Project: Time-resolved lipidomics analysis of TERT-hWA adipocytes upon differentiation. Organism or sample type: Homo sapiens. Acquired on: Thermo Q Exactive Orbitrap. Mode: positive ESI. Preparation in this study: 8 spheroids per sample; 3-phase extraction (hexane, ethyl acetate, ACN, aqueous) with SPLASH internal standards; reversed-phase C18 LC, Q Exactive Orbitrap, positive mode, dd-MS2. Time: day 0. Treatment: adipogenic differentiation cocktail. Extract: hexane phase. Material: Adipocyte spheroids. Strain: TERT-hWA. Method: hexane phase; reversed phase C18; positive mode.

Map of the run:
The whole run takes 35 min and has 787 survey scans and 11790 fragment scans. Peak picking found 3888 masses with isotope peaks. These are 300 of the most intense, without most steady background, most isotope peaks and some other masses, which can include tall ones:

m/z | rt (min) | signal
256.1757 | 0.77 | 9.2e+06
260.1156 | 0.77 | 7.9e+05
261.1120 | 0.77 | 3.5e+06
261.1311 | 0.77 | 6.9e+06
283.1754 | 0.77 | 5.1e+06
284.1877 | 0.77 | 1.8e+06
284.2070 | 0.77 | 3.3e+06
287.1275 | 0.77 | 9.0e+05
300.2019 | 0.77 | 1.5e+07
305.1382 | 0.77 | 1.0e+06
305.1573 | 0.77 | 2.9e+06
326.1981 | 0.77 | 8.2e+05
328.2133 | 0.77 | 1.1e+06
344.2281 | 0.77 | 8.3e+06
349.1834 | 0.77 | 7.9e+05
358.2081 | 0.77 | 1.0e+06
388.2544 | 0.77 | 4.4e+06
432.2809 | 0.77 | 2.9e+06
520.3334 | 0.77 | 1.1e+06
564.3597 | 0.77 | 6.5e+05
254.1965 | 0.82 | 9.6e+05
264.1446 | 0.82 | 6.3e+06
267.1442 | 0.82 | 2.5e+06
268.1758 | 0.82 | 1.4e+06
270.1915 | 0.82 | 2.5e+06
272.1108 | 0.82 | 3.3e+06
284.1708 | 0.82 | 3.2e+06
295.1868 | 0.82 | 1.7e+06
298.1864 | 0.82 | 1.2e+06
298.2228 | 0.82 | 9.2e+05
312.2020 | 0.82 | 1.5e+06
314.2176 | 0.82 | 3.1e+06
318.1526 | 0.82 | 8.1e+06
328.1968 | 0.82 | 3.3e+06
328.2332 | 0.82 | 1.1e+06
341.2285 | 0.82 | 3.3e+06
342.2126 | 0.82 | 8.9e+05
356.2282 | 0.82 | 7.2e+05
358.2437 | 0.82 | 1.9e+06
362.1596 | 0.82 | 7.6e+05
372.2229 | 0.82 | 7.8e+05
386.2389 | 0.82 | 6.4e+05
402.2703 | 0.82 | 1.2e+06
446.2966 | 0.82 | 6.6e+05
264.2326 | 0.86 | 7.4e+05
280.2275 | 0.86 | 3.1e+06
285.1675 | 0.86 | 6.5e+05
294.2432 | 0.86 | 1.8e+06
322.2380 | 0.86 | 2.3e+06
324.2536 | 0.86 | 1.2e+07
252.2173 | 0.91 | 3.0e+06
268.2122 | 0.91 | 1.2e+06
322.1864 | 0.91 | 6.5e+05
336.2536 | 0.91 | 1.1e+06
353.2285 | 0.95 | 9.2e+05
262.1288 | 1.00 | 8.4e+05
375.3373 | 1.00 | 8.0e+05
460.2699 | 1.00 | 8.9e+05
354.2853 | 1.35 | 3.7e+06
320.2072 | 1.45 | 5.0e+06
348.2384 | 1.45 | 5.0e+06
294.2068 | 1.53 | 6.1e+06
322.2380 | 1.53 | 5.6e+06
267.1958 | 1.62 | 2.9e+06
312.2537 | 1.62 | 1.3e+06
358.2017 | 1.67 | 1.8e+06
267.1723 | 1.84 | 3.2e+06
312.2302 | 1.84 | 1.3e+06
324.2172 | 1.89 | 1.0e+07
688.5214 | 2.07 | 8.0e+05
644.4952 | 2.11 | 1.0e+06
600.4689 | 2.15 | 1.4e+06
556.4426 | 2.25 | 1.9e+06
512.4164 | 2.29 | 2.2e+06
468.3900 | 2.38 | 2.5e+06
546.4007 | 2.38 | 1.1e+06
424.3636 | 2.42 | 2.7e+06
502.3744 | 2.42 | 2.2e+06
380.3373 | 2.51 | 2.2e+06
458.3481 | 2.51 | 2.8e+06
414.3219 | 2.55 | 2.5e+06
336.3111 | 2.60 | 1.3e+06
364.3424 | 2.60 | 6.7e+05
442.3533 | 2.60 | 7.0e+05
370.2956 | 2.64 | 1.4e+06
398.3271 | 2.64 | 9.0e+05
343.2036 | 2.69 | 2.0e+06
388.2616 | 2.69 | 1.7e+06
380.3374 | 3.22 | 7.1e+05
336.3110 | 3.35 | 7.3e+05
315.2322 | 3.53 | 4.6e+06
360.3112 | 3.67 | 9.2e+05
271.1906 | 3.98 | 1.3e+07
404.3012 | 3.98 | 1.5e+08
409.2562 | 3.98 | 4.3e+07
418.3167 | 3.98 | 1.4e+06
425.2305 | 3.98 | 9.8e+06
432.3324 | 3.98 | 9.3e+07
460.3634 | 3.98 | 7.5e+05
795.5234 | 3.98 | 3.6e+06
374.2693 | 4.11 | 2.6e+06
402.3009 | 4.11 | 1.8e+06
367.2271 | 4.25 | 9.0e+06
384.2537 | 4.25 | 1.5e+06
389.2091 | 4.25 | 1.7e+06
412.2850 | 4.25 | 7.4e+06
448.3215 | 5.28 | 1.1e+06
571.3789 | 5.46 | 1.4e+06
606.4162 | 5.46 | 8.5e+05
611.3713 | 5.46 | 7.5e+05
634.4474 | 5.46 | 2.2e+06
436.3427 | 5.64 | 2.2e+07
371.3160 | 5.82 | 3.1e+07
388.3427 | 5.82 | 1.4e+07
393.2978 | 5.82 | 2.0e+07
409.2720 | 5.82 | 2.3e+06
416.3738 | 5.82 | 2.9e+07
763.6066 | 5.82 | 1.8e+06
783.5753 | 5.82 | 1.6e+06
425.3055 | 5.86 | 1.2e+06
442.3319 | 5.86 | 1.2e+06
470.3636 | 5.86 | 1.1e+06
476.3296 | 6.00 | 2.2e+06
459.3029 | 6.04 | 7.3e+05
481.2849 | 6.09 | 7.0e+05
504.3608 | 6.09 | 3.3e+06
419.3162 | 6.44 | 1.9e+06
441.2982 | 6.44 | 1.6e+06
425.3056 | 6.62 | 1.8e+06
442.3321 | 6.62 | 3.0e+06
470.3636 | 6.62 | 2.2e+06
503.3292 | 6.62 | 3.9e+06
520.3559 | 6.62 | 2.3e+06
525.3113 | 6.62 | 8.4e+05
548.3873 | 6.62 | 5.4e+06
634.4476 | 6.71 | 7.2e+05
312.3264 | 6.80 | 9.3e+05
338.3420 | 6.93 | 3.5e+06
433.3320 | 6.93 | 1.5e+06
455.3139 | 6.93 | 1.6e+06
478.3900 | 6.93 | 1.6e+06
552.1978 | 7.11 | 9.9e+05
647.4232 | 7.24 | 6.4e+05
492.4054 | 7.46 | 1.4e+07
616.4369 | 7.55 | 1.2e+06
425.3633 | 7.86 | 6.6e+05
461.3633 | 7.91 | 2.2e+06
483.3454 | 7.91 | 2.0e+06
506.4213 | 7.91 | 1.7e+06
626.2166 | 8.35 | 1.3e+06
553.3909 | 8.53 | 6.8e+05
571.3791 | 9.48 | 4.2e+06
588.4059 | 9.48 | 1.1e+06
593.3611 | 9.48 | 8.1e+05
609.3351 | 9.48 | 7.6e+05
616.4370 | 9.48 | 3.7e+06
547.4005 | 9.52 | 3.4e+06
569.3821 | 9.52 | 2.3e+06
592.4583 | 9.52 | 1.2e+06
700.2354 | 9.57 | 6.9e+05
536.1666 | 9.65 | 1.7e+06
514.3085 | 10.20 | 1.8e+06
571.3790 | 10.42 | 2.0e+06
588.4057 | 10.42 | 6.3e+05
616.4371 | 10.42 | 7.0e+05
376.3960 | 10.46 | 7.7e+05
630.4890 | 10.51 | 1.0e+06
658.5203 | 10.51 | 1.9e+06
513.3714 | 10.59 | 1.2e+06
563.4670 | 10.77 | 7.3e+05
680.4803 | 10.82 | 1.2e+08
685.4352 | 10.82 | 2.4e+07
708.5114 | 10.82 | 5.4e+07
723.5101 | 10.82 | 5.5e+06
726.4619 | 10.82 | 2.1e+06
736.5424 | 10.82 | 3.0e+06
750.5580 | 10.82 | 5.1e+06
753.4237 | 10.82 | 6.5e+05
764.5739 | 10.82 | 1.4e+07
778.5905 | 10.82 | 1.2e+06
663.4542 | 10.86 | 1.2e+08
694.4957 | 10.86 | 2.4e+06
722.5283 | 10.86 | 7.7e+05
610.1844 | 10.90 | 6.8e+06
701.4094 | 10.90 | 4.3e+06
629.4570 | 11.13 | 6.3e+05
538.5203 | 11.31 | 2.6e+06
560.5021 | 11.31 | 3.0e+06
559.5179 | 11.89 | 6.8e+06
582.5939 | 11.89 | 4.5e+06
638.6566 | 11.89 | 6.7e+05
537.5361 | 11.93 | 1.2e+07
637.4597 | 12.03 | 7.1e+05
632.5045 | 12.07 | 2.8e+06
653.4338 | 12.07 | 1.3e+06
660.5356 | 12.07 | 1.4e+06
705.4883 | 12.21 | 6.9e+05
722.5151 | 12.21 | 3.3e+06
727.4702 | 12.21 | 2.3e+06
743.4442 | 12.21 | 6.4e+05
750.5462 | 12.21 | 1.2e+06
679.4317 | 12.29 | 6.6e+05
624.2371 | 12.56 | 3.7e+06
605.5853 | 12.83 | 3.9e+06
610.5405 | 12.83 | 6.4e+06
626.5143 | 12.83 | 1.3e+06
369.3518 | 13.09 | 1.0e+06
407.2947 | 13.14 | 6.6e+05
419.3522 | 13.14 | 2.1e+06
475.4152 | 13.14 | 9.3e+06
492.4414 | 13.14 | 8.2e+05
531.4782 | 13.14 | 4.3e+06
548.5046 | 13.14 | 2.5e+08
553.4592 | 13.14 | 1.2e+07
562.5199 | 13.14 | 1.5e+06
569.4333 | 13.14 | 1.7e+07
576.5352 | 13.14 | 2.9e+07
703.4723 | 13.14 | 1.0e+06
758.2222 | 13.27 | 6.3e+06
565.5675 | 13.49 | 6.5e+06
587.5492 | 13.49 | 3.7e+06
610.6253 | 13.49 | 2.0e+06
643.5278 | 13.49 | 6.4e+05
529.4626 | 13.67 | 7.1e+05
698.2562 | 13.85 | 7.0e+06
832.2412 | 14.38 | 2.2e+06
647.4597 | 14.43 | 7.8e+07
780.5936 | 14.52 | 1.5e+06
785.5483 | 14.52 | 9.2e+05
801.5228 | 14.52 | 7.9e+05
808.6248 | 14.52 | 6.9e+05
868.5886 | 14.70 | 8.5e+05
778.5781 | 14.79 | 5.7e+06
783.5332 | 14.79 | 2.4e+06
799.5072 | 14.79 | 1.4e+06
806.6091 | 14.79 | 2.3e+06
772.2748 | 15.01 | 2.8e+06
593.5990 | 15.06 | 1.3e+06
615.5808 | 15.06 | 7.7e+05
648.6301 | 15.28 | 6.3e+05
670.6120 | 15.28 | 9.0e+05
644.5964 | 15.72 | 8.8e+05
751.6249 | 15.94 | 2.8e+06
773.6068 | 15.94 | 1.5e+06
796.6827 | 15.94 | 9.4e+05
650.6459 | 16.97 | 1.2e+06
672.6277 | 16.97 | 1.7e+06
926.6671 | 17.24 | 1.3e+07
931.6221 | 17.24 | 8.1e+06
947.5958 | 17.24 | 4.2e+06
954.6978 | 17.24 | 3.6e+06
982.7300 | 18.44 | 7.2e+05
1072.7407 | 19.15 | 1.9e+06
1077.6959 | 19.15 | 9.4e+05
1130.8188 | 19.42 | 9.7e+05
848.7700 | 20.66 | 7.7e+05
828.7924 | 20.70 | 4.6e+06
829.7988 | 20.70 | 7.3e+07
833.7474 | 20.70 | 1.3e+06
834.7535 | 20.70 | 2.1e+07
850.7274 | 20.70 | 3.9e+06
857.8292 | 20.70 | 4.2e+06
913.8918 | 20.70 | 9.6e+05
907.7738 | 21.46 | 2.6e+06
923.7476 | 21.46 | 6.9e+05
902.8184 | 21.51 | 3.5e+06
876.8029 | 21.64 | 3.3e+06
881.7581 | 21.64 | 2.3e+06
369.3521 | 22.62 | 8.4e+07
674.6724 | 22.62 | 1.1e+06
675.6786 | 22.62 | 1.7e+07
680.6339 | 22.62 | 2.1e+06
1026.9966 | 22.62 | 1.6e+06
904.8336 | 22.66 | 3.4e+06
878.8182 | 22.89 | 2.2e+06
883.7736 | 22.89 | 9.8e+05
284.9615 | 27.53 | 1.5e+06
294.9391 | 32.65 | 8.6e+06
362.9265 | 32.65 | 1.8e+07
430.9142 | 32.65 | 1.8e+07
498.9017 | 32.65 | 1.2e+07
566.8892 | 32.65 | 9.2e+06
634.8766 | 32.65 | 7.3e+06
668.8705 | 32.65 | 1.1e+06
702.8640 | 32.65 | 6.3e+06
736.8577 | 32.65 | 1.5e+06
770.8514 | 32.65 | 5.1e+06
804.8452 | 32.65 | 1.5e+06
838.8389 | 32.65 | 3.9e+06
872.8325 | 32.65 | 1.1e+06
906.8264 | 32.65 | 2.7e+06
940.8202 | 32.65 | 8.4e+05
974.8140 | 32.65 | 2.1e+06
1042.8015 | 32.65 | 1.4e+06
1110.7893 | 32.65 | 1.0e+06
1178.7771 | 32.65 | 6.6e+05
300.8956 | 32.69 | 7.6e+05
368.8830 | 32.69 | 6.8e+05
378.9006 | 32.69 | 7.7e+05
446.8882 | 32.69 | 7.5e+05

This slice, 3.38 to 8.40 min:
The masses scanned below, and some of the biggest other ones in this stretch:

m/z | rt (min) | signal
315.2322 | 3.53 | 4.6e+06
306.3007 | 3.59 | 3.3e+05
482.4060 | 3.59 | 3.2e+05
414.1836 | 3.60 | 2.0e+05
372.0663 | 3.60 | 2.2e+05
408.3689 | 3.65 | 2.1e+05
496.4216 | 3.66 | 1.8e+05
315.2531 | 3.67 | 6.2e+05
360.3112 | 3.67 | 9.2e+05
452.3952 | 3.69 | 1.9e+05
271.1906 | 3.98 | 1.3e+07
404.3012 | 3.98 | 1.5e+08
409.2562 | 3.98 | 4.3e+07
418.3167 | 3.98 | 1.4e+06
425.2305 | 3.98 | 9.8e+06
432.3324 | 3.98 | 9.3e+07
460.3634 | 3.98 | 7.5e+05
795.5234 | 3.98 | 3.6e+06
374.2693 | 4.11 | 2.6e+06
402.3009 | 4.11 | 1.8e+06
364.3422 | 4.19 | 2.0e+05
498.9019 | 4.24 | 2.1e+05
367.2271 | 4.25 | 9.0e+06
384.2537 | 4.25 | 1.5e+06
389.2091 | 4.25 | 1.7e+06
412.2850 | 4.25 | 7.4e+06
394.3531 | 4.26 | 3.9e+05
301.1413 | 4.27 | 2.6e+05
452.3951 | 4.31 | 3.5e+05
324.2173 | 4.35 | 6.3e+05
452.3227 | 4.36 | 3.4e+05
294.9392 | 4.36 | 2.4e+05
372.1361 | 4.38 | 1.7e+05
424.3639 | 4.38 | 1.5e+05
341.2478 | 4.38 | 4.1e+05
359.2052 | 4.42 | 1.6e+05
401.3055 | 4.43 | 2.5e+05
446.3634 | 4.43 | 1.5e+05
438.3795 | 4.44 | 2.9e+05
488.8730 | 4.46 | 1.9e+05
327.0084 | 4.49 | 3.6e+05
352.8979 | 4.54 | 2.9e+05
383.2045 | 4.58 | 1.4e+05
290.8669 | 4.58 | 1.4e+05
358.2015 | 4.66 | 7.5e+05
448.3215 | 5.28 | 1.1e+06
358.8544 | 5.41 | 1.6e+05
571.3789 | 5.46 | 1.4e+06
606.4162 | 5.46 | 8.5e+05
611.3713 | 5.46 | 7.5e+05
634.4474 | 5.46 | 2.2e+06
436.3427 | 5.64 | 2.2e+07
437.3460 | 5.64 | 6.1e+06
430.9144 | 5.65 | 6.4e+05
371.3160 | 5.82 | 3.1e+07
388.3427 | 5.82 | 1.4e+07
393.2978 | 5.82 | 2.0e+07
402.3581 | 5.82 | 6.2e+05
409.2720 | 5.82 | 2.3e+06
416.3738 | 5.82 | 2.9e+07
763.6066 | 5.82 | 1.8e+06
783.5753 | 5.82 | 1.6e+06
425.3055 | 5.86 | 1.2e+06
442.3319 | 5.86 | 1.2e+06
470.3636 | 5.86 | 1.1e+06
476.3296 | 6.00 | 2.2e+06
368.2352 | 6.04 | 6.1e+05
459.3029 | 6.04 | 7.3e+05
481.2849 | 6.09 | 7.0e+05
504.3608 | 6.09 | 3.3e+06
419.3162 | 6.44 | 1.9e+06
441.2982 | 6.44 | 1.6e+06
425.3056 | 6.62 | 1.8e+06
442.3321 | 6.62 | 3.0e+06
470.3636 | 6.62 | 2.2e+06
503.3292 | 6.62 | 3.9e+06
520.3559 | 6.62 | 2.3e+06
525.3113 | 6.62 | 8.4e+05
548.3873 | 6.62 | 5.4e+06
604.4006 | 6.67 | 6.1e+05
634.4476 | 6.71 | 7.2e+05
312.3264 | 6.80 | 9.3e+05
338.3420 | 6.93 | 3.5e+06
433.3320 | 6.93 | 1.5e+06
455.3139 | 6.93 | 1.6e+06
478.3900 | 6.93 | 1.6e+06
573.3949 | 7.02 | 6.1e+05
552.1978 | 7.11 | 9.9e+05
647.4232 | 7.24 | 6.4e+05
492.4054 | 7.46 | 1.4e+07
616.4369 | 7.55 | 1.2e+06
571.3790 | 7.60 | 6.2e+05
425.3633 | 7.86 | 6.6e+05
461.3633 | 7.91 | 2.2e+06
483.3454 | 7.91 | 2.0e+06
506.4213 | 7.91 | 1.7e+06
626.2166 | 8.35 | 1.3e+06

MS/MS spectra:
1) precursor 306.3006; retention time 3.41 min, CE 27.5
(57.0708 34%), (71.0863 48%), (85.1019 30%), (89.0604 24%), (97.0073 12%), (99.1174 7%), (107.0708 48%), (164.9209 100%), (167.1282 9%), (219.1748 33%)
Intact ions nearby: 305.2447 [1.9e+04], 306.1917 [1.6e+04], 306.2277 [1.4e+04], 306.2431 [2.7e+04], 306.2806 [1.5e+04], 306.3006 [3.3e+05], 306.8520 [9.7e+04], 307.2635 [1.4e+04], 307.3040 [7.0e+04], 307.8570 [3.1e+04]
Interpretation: Ion C17H40NO3+, likely [M+NH4]+ of C17H36O3; structure open.
Chance of each structure for C17H36O3 [M+NH4]+: 2-(2-tridecoxyethoxy)ethanol, CCCCCCCCCCCCCOCCOCCO: 22% | 2-[2-(11-methyldodecoxy)ethoxy]ethanol, CC(C)CCCCCCCCCCOCCOCCO: 4% | none of these: 74%
Peak assignments: 57.0708 C4H9+ | 71.0863 C5H11+ | 85.1019 C6H13+ | 99.1174 C7H15+ | 107.0708 C4H11O3+

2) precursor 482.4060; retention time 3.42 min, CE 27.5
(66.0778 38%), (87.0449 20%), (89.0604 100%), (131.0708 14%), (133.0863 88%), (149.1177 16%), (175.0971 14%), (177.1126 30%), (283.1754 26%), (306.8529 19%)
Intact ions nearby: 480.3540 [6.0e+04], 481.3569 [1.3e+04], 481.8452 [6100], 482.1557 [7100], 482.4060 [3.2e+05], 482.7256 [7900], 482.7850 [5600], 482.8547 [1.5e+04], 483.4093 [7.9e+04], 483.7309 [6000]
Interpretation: Ion C25H56NO7+, likely [M+NH4]+ of C25H52O7; structure open.
Chance of each structure for C25H52O7 [M+NH4]+: CCCCCCCCCCCCCOCCOCCOCCOCCOCCOCCO: 27% | CCCCCCCCCCCC(C)OCCOCCOCCOCCOCCOCCO (in silico): 8% | none of these: 65%
Peak assignments: 87.0449 C4H7O2+ | 131.0708 C6H11O3+ | 149.1177 C7H17O3+ | 175.0971 C8H15O4+ | 283.1754 C12H27O7+

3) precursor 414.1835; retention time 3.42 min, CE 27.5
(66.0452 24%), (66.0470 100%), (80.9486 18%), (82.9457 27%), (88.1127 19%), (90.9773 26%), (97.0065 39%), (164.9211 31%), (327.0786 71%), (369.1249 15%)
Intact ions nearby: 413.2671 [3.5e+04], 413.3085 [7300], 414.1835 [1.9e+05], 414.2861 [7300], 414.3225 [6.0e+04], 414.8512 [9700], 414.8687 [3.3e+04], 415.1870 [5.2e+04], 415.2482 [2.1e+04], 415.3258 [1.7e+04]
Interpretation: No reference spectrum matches. No formula scored well. Mass differences fit C2H7N to 369.1249. Fragments with one fitting formula: 88.1127 C5H14N+.

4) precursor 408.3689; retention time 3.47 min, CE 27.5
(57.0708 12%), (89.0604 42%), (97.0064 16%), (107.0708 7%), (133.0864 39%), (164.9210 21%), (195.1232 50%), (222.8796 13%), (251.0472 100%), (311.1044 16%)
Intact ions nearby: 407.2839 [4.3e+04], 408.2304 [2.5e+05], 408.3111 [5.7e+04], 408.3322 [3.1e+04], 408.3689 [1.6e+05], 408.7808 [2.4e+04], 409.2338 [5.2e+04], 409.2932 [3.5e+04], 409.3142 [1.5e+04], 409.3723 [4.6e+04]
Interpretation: Ion formula probably C22H50NO5+. Some main peaks are unassigned, so the spectrum may be mixed. The spectrum may be mixed.

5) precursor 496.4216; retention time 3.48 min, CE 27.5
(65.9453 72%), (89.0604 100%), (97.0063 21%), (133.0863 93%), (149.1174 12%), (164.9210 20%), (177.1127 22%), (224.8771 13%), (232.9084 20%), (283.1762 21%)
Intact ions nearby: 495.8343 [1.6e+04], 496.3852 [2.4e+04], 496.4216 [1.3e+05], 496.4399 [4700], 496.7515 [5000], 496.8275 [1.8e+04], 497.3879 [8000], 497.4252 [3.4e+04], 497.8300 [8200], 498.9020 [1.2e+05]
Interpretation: Ion C26H58NO7+, likely [M+NH4]+ of C26H54O7; structure open.
Peak assignments: 149.1174 C7H17O3+ | 283.1762 C12H27O7+

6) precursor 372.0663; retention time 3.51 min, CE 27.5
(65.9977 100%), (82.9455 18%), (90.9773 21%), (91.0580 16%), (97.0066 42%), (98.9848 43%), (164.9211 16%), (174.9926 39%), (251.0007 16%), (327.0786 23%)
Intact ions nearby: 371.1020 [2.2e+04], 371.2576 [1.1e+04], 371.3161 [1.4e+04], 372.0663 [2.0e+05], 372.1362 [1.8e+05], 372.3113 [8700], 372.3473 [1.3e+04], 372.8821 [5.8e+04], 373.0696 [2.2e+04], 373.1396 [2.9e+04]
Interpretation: Likely inorganic or metal-containing ion. A better scan would help confirm this. The spectrum may be mixed.

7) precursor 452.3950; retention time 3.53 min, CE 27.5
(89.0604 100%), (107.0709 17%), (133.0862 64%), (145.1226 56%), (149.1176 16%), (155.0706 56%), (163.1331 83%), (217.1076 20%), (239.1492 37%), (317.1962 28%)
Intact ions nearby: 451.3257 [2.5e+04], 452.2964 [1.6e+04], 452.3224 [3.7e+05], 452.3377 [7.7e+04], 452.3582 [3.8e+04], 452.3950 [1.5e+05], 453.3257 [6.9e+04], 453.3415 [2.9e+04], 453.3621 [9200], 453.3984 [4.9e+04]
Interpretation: Ion C24H54NO6+, likely [M+NH4]+ of C24H50O6; structure open. The spectrum may be mixed.
Chance of each structure for C24H50O6 [M+NH4]+: CCCCCCCCCCCCCCOCCOCCOCCOCCOCCO: 19% | CCCCCCCCCCOCCOCCOCCOCCOCCOCCCC: 9% | none of these: 72%
Peak assignments: 107.0709 C4H11O3+ | 145.1226 C8H17O2+ | 149.1176 C7H17O3+ | 155.0706 C8H11O3+ | 163.1331 C8H19O3+ | 239.1492 C10H23O6+

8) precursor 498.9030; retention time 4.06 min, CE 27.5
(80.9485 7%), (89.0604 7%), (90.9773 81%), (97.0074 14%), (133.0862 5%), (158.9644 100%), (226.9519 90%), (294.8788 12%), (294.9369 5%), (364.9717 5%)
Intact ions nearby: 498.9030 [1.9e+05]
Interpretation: Likely salt cluster ion.

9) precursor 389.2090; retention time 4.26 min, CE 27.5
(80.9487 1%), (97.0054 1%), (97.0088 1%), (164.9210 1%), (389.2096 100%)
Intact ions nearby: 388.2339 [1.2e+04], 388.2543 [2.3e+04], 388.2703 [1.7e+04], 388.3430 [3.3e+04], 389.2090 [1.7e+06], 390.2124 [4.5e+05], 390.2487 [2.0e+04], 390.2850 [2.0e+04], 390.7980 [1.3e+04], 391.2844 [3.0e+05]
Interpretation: Composition C24H30NaO3+; not identified further. Another ion of the same compound would help confirm this.

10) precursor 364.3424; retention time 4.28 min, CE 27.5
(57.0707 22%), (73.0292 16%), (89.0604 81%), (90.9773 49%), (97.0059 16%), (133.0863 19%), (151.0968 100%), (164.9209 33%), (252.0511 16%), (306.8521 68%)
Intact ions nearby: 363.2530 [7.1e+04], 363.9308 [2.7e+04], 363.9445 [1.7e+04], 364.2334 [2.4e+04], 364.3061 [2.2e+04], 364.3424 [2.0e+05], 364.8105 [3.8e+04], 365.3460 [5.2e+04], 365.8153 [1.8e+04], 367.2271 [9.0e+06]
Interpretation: Tentatively 2-[2-(2-tetradecoxyethoxy)ethoxy]ethanol, CCCCCCCCCCCCCCOCCOCCOCCO or a related isomer (C20H42O4, [M+NH4]+).
Peak assignments: 57.0707 C4H9+ | 73.0292 C3H5O2+ | 151.0968 C6H15O4+

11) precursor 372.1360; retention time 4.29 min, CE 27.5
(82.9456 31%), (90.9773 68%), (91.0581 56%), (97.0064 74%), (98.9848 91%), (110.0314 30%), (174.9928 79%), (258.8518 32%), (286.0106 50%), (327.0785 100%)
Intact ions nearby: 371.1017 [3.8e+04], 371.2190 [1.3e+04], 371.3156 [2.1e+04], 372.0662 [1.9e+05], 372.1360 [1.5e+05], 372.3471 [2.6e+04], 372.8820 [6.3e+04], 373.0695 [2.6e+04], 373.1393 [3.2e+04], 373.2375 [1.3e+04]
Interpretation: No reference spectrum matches. No formula scored well. Mass differences fit C2H7N to 327.0785. The spectrum may be mixed.

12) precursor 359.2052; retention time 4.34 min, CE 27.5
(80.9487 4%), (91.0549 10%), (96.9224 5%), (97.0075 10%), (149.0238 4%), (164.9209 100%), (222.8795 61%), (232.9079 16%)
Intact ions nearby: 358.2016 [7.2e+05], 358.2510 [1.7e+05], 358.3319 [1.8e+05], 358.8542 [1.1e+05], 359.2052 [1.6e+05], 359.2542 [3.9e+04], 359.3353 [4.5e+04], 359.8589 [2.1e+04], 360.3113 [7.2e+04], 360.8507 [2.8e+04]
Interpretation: Ion formula probably C21H28NO4+. What was isolated is the M+1 isotope of that ion. The spectrum may be mixed.

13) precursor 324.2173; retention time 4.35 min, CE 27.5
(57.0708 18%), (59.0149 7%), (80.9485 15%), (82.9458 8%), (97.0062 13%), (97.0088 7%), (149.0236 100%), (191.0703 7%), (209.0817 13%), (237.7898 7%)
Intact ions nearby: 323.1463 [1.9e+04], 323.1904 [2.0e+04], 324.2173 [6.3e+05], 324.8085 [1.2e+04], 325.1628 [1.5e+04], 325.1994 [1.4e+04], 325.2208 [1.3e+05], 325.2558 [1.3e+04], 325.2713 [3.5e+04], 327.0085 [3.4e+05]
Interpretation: Composition C18H30NO4+; not identified further. Likely class: Benzene and substituted derivatives. A better scan would help confirm this.
Chance of each structure for C18H26O4 [M+NH4]+: 2-O-heptyl 1-O-propyl benzene-1,2-dicarboxylate, CCCCCCCOC(=O)c1ccccc1C(=O)OCCC: 13% | CCCOC(=O)c1ccccc1C(=O)OC(C(C)C)C(C)C: 5% | 4-O-heptyl 1-O-propyl benzene-1,4-dicarboxylate, CCCCCCCOC(=O)c1ccc(C(=O)OCCC)cc1: 4% | none of these: 78%
Peak assignments: 57.0708 C4H9+ | 149.0236 C8H5O3+ | 209.0817 C11H13O4+

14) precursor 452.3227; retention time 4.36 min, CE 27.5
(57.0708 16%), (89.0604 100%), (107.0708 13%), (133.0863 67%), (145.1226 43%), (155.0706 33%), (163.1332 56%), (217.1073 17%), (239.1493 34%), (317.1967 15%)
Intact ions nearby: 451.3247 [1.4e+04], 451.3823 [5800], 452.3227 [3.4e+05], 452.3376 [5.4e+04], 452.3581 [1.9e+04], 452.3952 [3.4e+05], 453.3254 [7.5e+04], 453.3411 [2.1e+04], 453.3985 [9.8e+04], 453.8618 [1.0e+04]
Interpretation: Likely Bis[2-(2-butoxyethoxy)ethyl] hexandioate, CCCCOCCOCCOC(=O)CCCCC(=O)OCCOCCOCCCC (C22H42O8, [M+NH4]+). The spectrum may be mixed.
Chance of each structure for C22H42O8 [M+NH4]+: Bis[2-(2-butoxyethoxy)ethyl] hexandioate, CCCCOCCOCCOC(=O)CCCCC(=O)OCCOCCOCCCC: 71% | none of these: 29%
Peak assignments: 57.0708 C4H9+ | 89.0604 C4H9O2+ | 107.0708 C4H11O3+ | 133.0863 C6H13O3+ | 145.1226 C8H17O2+ | 155.0706 C8H11O3+ | 163.1332 C8H19O3+ | 217.1073 C10H17O5+ | 239.1493 C10H23O6+

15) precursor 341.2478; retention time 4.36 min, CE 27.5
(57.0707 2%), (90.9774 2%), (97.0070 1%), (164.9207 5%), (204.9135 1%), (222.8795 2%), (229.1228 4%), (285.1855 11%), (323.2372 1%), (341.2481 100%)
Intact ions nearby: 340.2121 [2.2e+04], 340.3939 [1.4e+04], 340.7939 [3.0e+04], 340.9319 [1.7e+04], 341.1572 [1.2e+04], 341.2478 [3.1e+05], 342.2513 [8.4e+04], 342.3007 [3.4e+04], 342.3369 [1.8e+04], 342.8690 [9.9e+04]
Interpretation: Ion formula probably C23H33O2+.
Peak assignments: 57.0707 C4H9+ | 229.1228 C15H17O2+ | 285.1855 C19H25O2+ | 323.2372 C23H31O+ | 341.2481 C23H33O2+ precursor

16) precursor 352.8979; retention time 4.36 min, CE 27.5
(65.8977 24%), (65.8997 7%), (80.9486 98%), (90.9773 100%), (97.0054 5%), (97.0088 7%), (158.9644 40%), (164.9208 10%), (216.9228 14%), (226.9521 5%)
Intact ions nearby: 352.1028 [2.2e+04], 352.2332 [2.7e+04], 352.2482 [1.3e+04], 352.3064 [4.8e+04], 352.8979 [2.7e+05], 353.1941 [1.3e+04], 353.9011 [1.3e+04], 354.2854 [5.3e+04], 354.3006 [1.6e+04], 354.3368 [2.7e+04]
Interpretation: Likely inorganic or metal-containing ion.

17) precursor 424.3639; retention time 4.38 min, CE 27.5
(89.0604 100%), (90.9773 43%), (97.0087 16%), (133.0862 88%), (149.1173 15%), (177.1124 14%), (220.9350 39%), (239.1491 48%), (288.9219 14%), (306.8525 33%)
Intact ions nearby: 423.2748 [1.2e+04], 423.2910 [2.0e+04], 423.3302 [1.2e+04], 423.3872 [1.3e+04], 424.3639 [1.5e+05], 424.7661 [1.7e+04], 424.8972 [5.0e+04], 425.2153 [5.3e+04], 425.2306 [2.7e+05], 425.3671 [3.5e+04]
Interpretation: Tentatively Laureth-5, CCCCCCCCCCCCOCCOCCOCCOCCOCCO or a related isomer (C22H46O6, [M+NH4]+).
Peak assignments: 149.1173 C7H17O3+ | 239.1491 C10H23O6+

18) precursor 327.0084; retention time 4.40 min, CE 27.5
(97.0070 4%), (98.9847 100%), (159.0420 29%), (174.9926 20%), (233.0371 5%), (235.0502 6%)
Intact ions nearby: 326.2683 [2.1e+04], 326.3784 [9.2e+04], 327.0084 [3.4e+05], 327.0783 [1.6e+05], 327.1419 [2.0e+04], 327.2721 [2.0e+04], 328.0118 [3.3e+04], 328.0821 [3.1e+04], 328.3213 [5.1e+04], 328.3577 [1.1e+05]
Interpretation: Ion formula probably C9H19Cl3O4P+.

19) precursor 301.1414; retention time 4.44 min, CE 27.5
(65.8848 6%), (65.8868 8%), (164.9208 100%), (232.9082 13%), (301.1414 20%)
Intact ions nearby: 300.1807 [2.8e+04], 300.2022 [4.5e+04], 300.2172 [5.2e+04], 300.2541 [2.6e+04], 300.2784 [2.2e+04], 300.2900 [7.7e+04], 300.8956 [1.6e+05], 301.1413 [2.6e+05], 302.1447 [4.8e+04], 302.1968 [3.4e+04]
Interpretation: Composition C16H22NaO4+; not identified further. Another ion of the same compound would help confirm this. Some main peaks are unassigned, so the spectrum may be mixed.

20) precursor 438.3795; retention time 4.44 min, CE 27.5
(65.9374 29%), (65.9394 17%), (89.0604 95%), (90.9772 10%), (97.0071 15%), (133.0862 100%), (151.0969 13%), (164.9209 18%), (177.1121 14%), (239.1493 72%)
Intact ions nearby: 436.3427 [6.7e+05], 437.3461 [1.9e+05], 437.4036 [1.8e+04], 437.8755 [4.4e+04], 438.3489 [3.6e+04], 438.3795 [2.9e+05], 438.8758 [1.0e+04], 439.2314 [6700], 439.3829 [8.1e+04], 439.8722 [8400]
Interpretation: Ion C23H52NO6+, likely [M+NH4]+ of C23H48O6; structure open. Likely class: Organooxygen compounds.
Peak assignments: 151.0969 C6H15O4+ | 239.1493 C10H23O6+

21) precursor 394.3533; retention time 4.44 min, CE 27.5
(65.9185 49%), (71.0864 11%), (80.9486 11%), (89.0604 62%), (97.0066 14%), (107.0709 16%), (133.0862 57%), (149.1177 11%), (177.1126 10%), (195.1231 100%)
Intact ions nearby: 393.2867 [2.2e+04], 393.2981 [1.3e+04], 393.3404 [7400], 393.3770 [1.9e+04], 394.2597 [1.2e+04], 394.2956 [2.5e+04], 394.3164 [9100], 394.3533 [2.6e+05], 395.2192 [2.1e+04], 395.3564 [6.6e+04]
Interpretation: Ion C21H48NO5+, likely [M+NH4]+ of C21H44O5; structure open. Likely class: Organooxygen compounds.
Chance of each structure for C21H44O5 [M+NH4]+: 2-[2-[2-(2-tridecoxyethoxy)ethoxy]ethoxy]ethanol, CCCCCCCCCCCCCOCCOCCOCCOCCO: 23% | CCCCCCCCCCCC(C)OCCOCCOCCOCCO (in silico): 4% | none of these: 73%
Peak assignments: 71.0864 C5H11+ | 107.0709 C4H11O3+ | 149.1177 C7H17O3+ | 195.1231 C8H19O5+

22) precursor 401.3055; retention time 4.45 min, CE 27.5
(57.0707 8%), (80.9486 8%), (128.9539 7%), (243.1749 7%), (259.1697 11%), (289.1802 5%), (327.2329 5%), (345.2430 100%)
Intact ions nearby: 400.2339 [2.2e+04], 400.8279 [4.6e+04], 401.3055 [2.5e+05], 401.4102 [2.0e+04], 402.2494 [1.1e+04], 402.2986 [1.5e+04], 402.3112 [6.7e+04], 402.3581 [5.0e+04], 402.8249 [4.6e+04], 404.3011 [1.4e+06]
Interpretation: Ion formula probably C26H41O3+.
Peak assignments: 57.0707 C4H9+ | 243.1749 C17H23O+ | 259.1697 C17H23O2+ | 289.1802 C18H25O3+ | 327.2329 C22H31O2+ | 345.2430 C22H33O3+

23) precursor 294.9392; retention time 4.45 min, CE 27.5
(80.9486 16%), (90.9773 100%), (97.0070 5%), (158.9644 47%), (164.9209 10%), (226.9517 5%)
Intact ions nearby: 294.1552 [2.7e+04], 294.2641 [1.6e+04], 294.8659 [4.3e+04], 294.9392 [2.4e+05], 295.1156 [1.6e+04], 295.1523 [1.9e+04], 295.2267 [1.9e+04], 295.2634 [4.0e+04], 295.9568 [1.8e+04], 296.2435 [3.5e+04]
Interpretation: Likely salt cluster ion.

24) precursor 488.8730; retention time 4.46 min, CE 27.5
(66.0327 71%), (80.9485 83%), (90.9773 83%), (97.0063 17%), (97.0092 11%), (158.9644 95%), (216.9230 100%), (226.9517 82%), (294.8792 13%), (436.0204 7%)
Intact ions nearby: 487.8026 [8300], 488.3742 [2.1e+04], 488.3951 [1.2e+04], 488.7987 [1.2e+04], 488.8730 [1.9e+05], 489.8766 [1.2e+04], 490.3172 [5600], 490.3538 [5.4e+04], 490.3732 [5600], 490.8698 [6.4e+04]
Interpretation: Likely inorganic or metal-containing ion.

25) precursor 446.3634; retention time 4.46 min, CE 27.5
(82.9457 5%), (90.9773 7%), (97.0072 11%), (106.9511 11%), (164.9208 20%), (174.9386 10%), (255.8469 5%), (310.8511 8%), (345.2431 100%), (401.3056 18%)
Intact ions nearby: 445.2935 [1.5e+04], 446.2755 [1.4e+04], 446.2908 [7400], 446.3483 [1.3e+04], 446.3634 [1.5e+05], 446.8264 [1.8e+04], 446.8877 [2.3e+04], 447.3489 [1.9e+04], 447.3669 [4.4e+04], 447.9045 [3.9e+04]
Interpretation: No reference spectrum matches. Candidate ion formulas, none certain: C28H48NO3+, score 0.24. Mass differences fit C2H7N to 401.3056.

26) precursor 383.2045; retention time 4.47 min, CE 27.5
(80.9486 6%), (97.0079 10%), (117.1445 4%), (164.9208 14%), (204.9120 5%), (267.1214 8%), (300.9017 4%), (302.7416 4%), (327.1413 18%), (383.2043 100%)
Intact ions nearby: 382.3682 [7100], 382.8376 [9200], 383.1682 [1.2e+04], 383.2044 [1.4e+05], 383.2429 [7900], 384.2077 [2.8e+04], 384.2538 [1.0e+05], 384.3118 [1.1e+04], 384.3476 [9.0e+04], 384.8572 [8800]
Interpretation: Tentatively Tributyl citrate, CCCCOC(=O)CC(O)(CC(=O)OCCCC)C(=O)OCCCC (C18H32O7, [M+Na]+).

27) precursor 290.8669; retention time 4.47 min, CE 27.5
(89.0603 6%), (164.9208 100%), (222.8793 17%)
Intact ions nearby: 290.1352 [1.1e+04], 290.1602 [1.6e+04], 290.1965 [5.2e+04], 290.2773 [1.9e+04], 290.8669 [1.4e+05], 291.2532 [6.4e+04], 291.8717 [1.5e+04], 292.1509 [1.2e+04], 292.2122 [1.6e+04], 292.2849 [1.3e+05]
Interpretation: Likely inorganic or metal-containing ion.

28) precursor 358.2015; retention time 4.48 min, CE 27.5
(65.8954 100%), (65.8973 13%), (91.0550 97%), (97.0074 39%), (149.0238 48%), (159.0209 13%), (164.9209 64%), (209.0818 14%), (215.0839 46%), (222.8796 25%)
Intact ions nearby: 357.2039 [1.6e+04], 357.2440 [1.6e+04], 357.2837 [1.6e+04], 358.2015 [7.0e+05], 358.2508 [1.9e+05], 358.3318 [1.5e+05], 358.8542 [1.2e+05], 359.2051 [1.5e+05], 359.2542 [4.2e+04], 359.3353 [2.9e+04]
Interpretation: Ion formula probably C21H28NO4+. The call may need more than this one scan. Some main peaks are unassigned, so the spectrum may be mixed.

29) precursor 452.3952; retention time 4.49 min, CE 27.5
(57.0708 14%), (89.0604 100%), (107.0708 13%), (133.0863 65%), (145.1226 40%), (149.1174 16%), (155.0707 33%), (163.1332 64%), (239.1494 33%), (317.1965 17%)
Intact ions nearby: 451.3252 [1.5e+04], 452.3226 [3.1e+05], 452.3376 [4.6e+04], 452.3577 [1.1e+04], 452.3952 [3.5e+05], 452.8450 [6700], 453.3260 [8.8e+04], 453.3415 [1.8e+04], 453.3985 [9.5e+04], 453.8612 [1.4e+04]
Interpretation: Ion C24H54NO6+, likely [M+NH4]+ of C24H50O6; structure open. The spectrum may be mixed.
Chance of each structure for C24H50O6 [M+NH4]+: CCCCCCCCCCCCCCOCCOCCOCCOCCOCCO: 20% | CCCCCCCCCCOCCOCCOCCOCCOCCOCCCC: 9% | none of these: 71%
Peak assignments: 57.0708 C4H9+ | 107.0708 C4H11O3+ | 145.1226 C8H17O2+ | 149.1174 C7H17O3+ | 155.0707 C8H11O3+ | 163.1332 C8H19O3+ | 239.1494 C10H23O6+

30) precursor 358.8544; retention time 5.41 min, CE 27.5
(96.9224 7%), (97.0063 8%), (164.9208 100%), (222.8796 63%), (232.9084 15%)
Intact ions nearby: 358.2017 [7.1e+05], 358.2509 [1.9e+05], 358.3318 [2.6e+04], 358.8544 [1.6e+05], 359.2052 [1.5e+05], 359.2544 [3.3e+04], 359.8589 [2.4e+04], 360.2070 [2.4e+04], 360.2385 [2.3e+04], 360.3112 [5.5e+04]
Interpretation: Likely inorganic or metal-containing ion. The spectrum may be mixed.

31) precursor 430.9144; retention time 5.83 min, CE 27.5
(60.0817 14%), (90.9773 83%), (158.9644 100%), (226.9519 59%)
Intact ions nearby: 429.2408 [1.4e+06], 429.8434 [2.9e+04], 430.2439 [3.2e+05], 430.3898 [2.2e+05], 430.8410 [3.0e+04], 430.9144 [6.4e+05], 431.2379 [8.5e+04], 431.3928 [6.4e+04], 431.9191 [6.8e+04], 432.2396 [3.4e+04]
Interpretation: Likely salt cluster ion.

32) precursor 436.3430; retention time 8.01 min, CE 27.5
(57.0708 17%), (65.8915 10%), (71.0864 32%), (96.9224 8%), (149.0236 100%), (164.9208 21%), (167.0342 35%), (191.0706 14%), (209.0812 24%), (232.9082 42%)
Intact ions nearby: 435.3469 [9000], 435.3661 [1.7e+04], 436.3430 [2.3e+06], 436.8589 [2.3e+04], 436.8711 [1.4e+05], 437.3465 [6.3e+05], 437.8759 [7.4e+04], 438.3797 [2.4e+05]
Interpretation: Tentatively Diisononyl phthalate, CC(C)CCCCCCOC(=O)c1ccccc1C(=O)OCCCCCCC(C)C or a related isomer (C26H42O4, [M+NH4]+). Likely class: Benzene and substituted derivatives.
Chance of each structure for C26H42O4 [M+NH4]+: Diisononyl phthalate, CC(C)CCCCCCOC(=O)c1ccccc1C(=O)OCCCCCCC(C)C: 27% | 3-O-pentadecyl 1-O-propyl benzene-1,3-dicarboxylate, CCCCCCCCCCCCCCCOC(=O)c1cccc(C(=O)OCCC)c1: 3% | Dinonyl phthalate, CCCCCCCCCOC(=O)c1ccccc1C(=O)OCCCCCCCCC: 3% | Octyl decyl phthalate, CCCCCCCCCCOC(=O)c1ccccc1C(=O)OCCCCCCCC: 3% | none of these: 64%
Peak assignments: 57.0708 C4H9+ | 71.0864 C5H11+ | 149.0236 C8H5O3+ | 167.0342 C8H7O4+ | 191.0706 C11H11O3+ | 209.0812 C11H13O4+

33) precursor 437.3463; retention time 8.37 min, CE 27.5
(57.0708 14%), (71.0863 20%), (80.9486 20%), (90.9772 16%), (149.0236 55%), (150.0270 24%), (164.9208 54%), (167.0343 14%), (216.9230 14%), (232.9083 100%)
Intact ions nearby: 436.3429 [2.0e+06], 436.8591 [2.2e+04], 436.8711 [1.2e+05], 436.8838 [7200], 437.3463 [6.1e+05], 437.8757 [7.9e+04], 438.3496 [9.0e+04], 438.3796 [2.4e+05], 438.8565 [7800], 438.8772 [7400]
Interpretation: Composition C26H46NO4+; not identified further. What was isolated is the M+1 isotope of that ion.

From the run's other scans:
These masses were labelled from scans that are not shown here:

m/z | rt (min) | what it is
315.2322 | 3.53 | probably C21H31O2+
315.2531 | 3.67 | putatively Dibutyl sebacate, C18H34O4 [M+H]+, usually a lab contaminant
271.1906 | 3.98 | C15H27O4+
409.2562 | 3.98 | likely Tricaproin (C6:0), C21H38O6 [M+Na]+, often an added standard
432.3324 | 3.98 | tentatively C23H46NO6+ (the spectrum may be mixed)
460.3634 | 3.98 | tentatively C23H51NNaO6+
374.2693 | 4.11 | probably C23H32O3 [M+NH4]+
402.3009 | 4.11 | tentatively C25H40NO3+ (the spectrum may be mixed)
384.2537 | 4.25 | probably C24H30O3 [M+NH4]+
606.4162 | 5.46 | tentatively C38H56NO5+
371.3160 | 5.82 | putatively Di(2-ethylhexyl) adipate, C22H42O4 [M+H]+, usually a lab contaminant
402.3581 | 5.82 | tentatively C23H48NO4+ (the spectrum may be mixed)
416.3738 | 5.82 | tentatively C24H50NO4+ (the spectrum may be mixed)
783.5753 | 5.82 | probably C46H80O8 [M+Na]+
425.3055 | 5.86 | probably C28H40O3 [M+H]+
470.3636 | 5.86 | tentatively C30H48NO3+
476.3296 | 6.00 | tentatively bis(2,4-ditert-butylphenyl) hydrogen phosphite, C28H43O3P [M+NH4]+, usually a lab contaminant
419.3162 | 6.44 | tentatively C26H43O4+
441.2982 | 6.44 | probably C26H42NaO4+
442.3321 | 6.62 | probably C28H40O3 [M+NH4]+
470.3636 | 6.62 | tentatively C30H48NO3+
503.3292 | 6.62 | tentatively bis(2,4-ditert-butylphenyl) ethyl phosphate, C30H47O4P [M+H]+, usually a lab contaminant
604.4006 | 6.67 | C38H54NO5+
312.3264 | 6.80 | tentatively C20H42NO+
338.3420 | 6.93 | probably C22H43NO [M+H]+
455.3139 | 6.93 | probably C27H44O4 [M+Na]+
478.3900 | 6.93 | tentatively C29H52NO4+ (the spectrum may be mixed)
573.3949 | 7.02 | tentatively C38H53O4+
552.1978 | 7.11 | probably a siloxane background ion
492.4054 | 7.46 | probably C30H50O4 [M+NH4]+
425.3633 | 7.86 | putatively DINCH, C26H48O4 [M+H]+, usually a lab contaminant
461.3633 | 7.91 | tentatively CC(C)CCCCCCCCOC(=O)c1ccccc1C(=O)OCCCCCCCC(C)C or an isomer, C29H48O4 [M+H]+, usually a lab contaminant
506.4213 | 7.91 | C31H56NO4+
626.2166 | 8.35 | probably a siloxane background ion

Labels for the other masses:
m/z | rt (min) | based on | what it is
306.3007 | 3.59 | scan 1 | probably C17H36O3 [M+NH4]+
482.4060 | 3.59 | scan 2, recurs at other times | probably C25H52O7 [M+NH4]+ (perhaps background, or a peak's tail)
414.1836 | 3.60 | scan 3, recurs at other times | unknown (perhaps background, or a peak's tail)
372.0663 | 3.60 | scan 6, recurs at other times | probably an inorganic or metal-containing ion (perhaps background, or a peak's tail)
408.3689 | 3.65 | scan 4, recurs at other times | tentatively C22H50NO5+ (the spectrum may be mixed) (perhaps background, or a peak's tail)
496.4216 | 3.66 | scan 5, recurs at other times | probably C26H54O7 [M+NH4]+ (perhaps background, or a peak's tail)
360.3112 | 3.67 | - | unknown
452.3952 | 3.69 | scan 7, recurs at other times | probably C24H50O6 [M+NH4]+ (the spectrum may be mixed) (perhaps background, or a peak's tail)
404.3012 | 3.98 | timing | probably [M+NH4]+ of the molecule that gives 409.2562 (likely Tricaproin (C6:0)), often an added standard
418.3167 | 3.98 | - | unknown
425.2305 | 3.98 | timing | probably [M+K]+ of the molecule that gives 409.2562 (likely Tricaproin (C6:0)), often an added standard
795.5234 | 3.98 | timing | probably [2M+Na]+ of the molecule that gives 409.2562 (likely Tricaproin (C6:0)), often an added standard
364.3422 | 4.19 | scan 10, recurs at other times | tentatively 2-[2-(2-tetradecoxyethoxy)ethoxy]ethanol or an isomer, C20H42O4 [M+NH4]+, usually a lab contaminant (perhaps background, or a peak's tail)
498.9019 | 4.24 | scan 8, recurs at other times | probably a salt cluster ion (perhaps background, or a peak's tail)
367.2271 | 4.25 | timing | probably [M+H]+ of the molecule that gives 384.2537 (C24H30O3)
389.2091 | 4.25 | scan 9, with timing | probably [M+Na]+ of the molecule that gives 384.2537 (C24H30O3)
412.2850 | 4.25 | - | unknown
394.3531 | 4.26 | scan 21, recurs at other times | probably C21H44O5 [M+NH4]+ (perhaps background, or a peak's tail)
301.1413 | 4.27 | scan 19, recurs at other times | probably C16H22NaO4+ (the spectrum may be mixed) (perhaps background, or a peak's tail)
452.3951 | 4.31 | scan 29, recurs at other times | probably C24H50O6 [M+NH4]+ (the spectrum may be mixed) (perhaps background, or a peak's tail)
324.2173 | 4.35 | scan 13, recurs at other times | probably C18H30NO4+ (perhaps background, or a peak's tail)
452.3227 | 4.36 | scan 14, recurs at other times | likely Bis[2-(2-butoxyethoxy)ethyl] hexandioate, C22H42O8 [M+NH4]+ (the spectrum may be mixed), usually a lab contaminant (perhaps background, or a peak's tail)
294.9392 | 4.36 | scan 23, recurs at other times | probably a salt cluster ion (perhaps background, or a peak's tail)
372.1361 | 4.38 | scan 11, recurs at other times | unknown (perhaps background, or a peak's tail)
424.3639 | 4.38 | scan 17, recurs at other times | tentatively Laureth-5 or an isomer, C22H46O6 [M+NH4]+, usually a lab contaminant (perhaps background, or a peak's tail)
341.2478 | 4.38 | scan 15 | tentatively C23H33O2+
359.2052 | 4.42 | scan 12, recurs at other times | perhaps an isotope peak of C21H28NO4+ (perhaps background, or a peak's tail)
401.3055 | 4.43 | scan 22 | tentatively C26H41O3+
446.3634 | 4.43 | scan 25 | unknown
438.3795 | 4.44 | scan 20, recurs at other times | probably C23H48O6 [M+NH4]+ (perhaps background, or a peak's tail)
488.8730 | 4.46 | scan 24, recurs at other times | probably an inorganic or metal-containing ion (perhaps background, or a peak's tail)
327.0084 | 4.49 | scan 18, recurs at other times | tentatively C9H19Cl3O4P+ (perhaps background, or a peak's tail)
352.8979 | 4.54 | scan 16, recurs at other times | probably an inorganic or metal-containing ion (perhaps background, or a peak's tail)
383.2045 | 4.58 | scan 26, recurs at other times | tentatively Tributyl citrate, C18H32O7 [M+Na]+, usually a lab contaminant (perhaps background, or a peak's tail)
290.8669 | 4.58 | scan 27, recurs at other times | probably an inorganic or metal-containing ion (perhaps background, or a peak's tail)
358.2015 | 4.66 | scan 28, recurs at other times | tentatively C21H28NO4+ (the spectrum may be mixed) (perhaps background, or a peak's tail)
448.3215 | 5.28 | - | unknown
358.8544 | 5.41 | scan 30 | probably an inorganic or metal-containing ion
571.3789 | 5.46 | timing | probably [M+H-H2O]+ of the molecule that gives 606.4162 (tentatively C38H52O5)
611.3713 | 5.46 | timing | probably [M+Na]+ of the molecule that gives 606.4162 (tentatively C38H52O5)
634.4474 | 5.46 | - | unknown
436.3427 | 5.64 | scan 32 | tentatively Diisononyl phthalate or an isomer, C26H42O4 [M+NH4]+, usually a lab contaminant
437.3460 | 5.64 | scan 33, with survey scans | probably an isotope peak of 436.3427
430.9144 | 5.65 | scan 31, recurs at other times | probably a salt cluster ion (perhaps background, or a peak's tail)
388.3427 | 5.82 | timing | probably [M+NH4]+ of the molecule that gives 371.3160 (putatively Di(2-ethylhexyl) adipate), usually a lab contaminant
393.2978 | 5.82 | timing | probably [M+Na]+ of the molecule that gives 371.3160 (putatively Di(2-ethylhexyl) adipate), usually a lab contaminant
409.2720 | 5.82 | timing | probably [M+K]+ of the molecule that gives 371.3160 (putatively Di(2-ethylhexyl) adipate), usually a lab contaminant
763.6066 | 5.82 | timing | probably [2M+Na]+ of the molecule that gives 371.3160 (putatively Di(2-ethylhexyl) adipate), usually a lab contaminant
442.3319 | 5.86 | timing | probably [M+NH4]+ of the molecule that gives 425.3055 (C28H40O3)
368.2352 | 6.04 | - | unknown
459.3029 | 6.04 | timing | probably [M+H]+ of the molecule that gives 476.3296 (C28H43O3P), usually a lab contaminant
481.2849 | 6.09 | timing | probably [M+Na]+ of the molecule that gives 476.3296 (C28H43O3P), usually a lab contaminant
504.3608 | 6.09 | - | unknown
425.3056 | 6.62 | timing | probably [M+H]+ of the molecule that gives 442.3321 (C28H40O3)
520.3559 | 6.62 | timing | probably [M+NH4]+ of the molecule that gives 503.3292 (tentatively bis(2,4-ditert-butylphenyl) ethyl phosphate), usually a lab contaminant
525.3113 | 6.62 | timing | probably [M+Na]+ of the molecule that gives 503.3292 (tentatively bis(2,4-ditert-butylphenyl) ethyl phosphate), usually a lab contaminant
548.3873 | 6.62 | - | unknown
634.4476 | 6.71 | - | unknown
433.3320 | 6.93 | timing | probably [M+H]+ of the molecule that gives 455.3139 (C27H44O4)
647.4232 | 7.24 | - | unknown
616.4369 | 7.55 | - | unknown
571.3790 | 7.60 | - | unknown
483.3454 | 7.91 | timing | probably [M+Na]+ of the molecule that gives 461.3633 (C29H48O4), usually a lab contaminant

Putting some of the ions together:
- At 3.98 min, 4 masses probably come from one molecule, likely Tricaproin (C6:0) (C21H38O6), often an added standard: 409.2562 [M+Na]+, 404.3012 [M+NH4]+, 425.2305 [M+K]+ and 795.5234 [2M+Na]+.
- At 4.25 min, 3 masses probably come from one molecule, C24H30O3: 384.2537 [M+NH4]+, 367.2271 [M+H]+ and 389.2091 [M+Na]+.
- At 5.46 min, 3 masses probably come from one molecule, C38H52O5: 606.4162 [M+NH4]+, 611.3713 [M+Na]+ and 571.3789 [M+H-H2O]+.
- At 5.82 min, 5 masses probably come from one molecule, putatively Di(2-ethylhexyl) adipate (C22H42O4), usually a lab contaminant: 371.3160 [M+H]+, 393.2978 [M+Na]+, 388.3427 [M+NH4]+, 409.2720 [M+K]+ and 763.6066 [2M+Na]+.
- At 5.86 min, 2 masses probably come from one molecule, C28H40O3: 425.3055 [M+H]+ and 442.3319 [M+NH4]+.
- At 6.00 min, 3 masses probably come from one molecule, tentatively bis(2,4-ditert-butylphenyl) hydrogen phosphite (C28H43O3P), usually a lab contaminant: 476.3296 [M+NH4]+, 459.3029 [M+H]+ and 481.2849 [M+Na]+.
- At 6.62 min, 3 masses probably come from one molecule, tentatively bis(2,4-ditert-butylphenyl) ethyl phosphate (C30H47O4P), usually a lab contaminant: 503.3292 [M+H]+, 525.3113 [M+Na]+ and 520.3559 [M+NH4]+.
- At 6.62 min, 2 masses probably come from one molecule, C28H40O3: 442.3321 [M+NH4]+ and 425.3056 [M+H]+.
- At 6.93 min, 2 masses probably come from one molecule, C27H44O4: 455.3139 [M+Na]+ and 433.3320 [M+H]+.
- At 7.91 min, 2 masses probably come from one molecule, tentatively CC(C)CCCCCCCCOC(=O)c1ccccc1C(=O)OCCCCCCCC(C)C or an isomer (C29H48O4), usually a lab contaminant: 461.3633 [M+H]+ and 483.3454 [M+Na]+.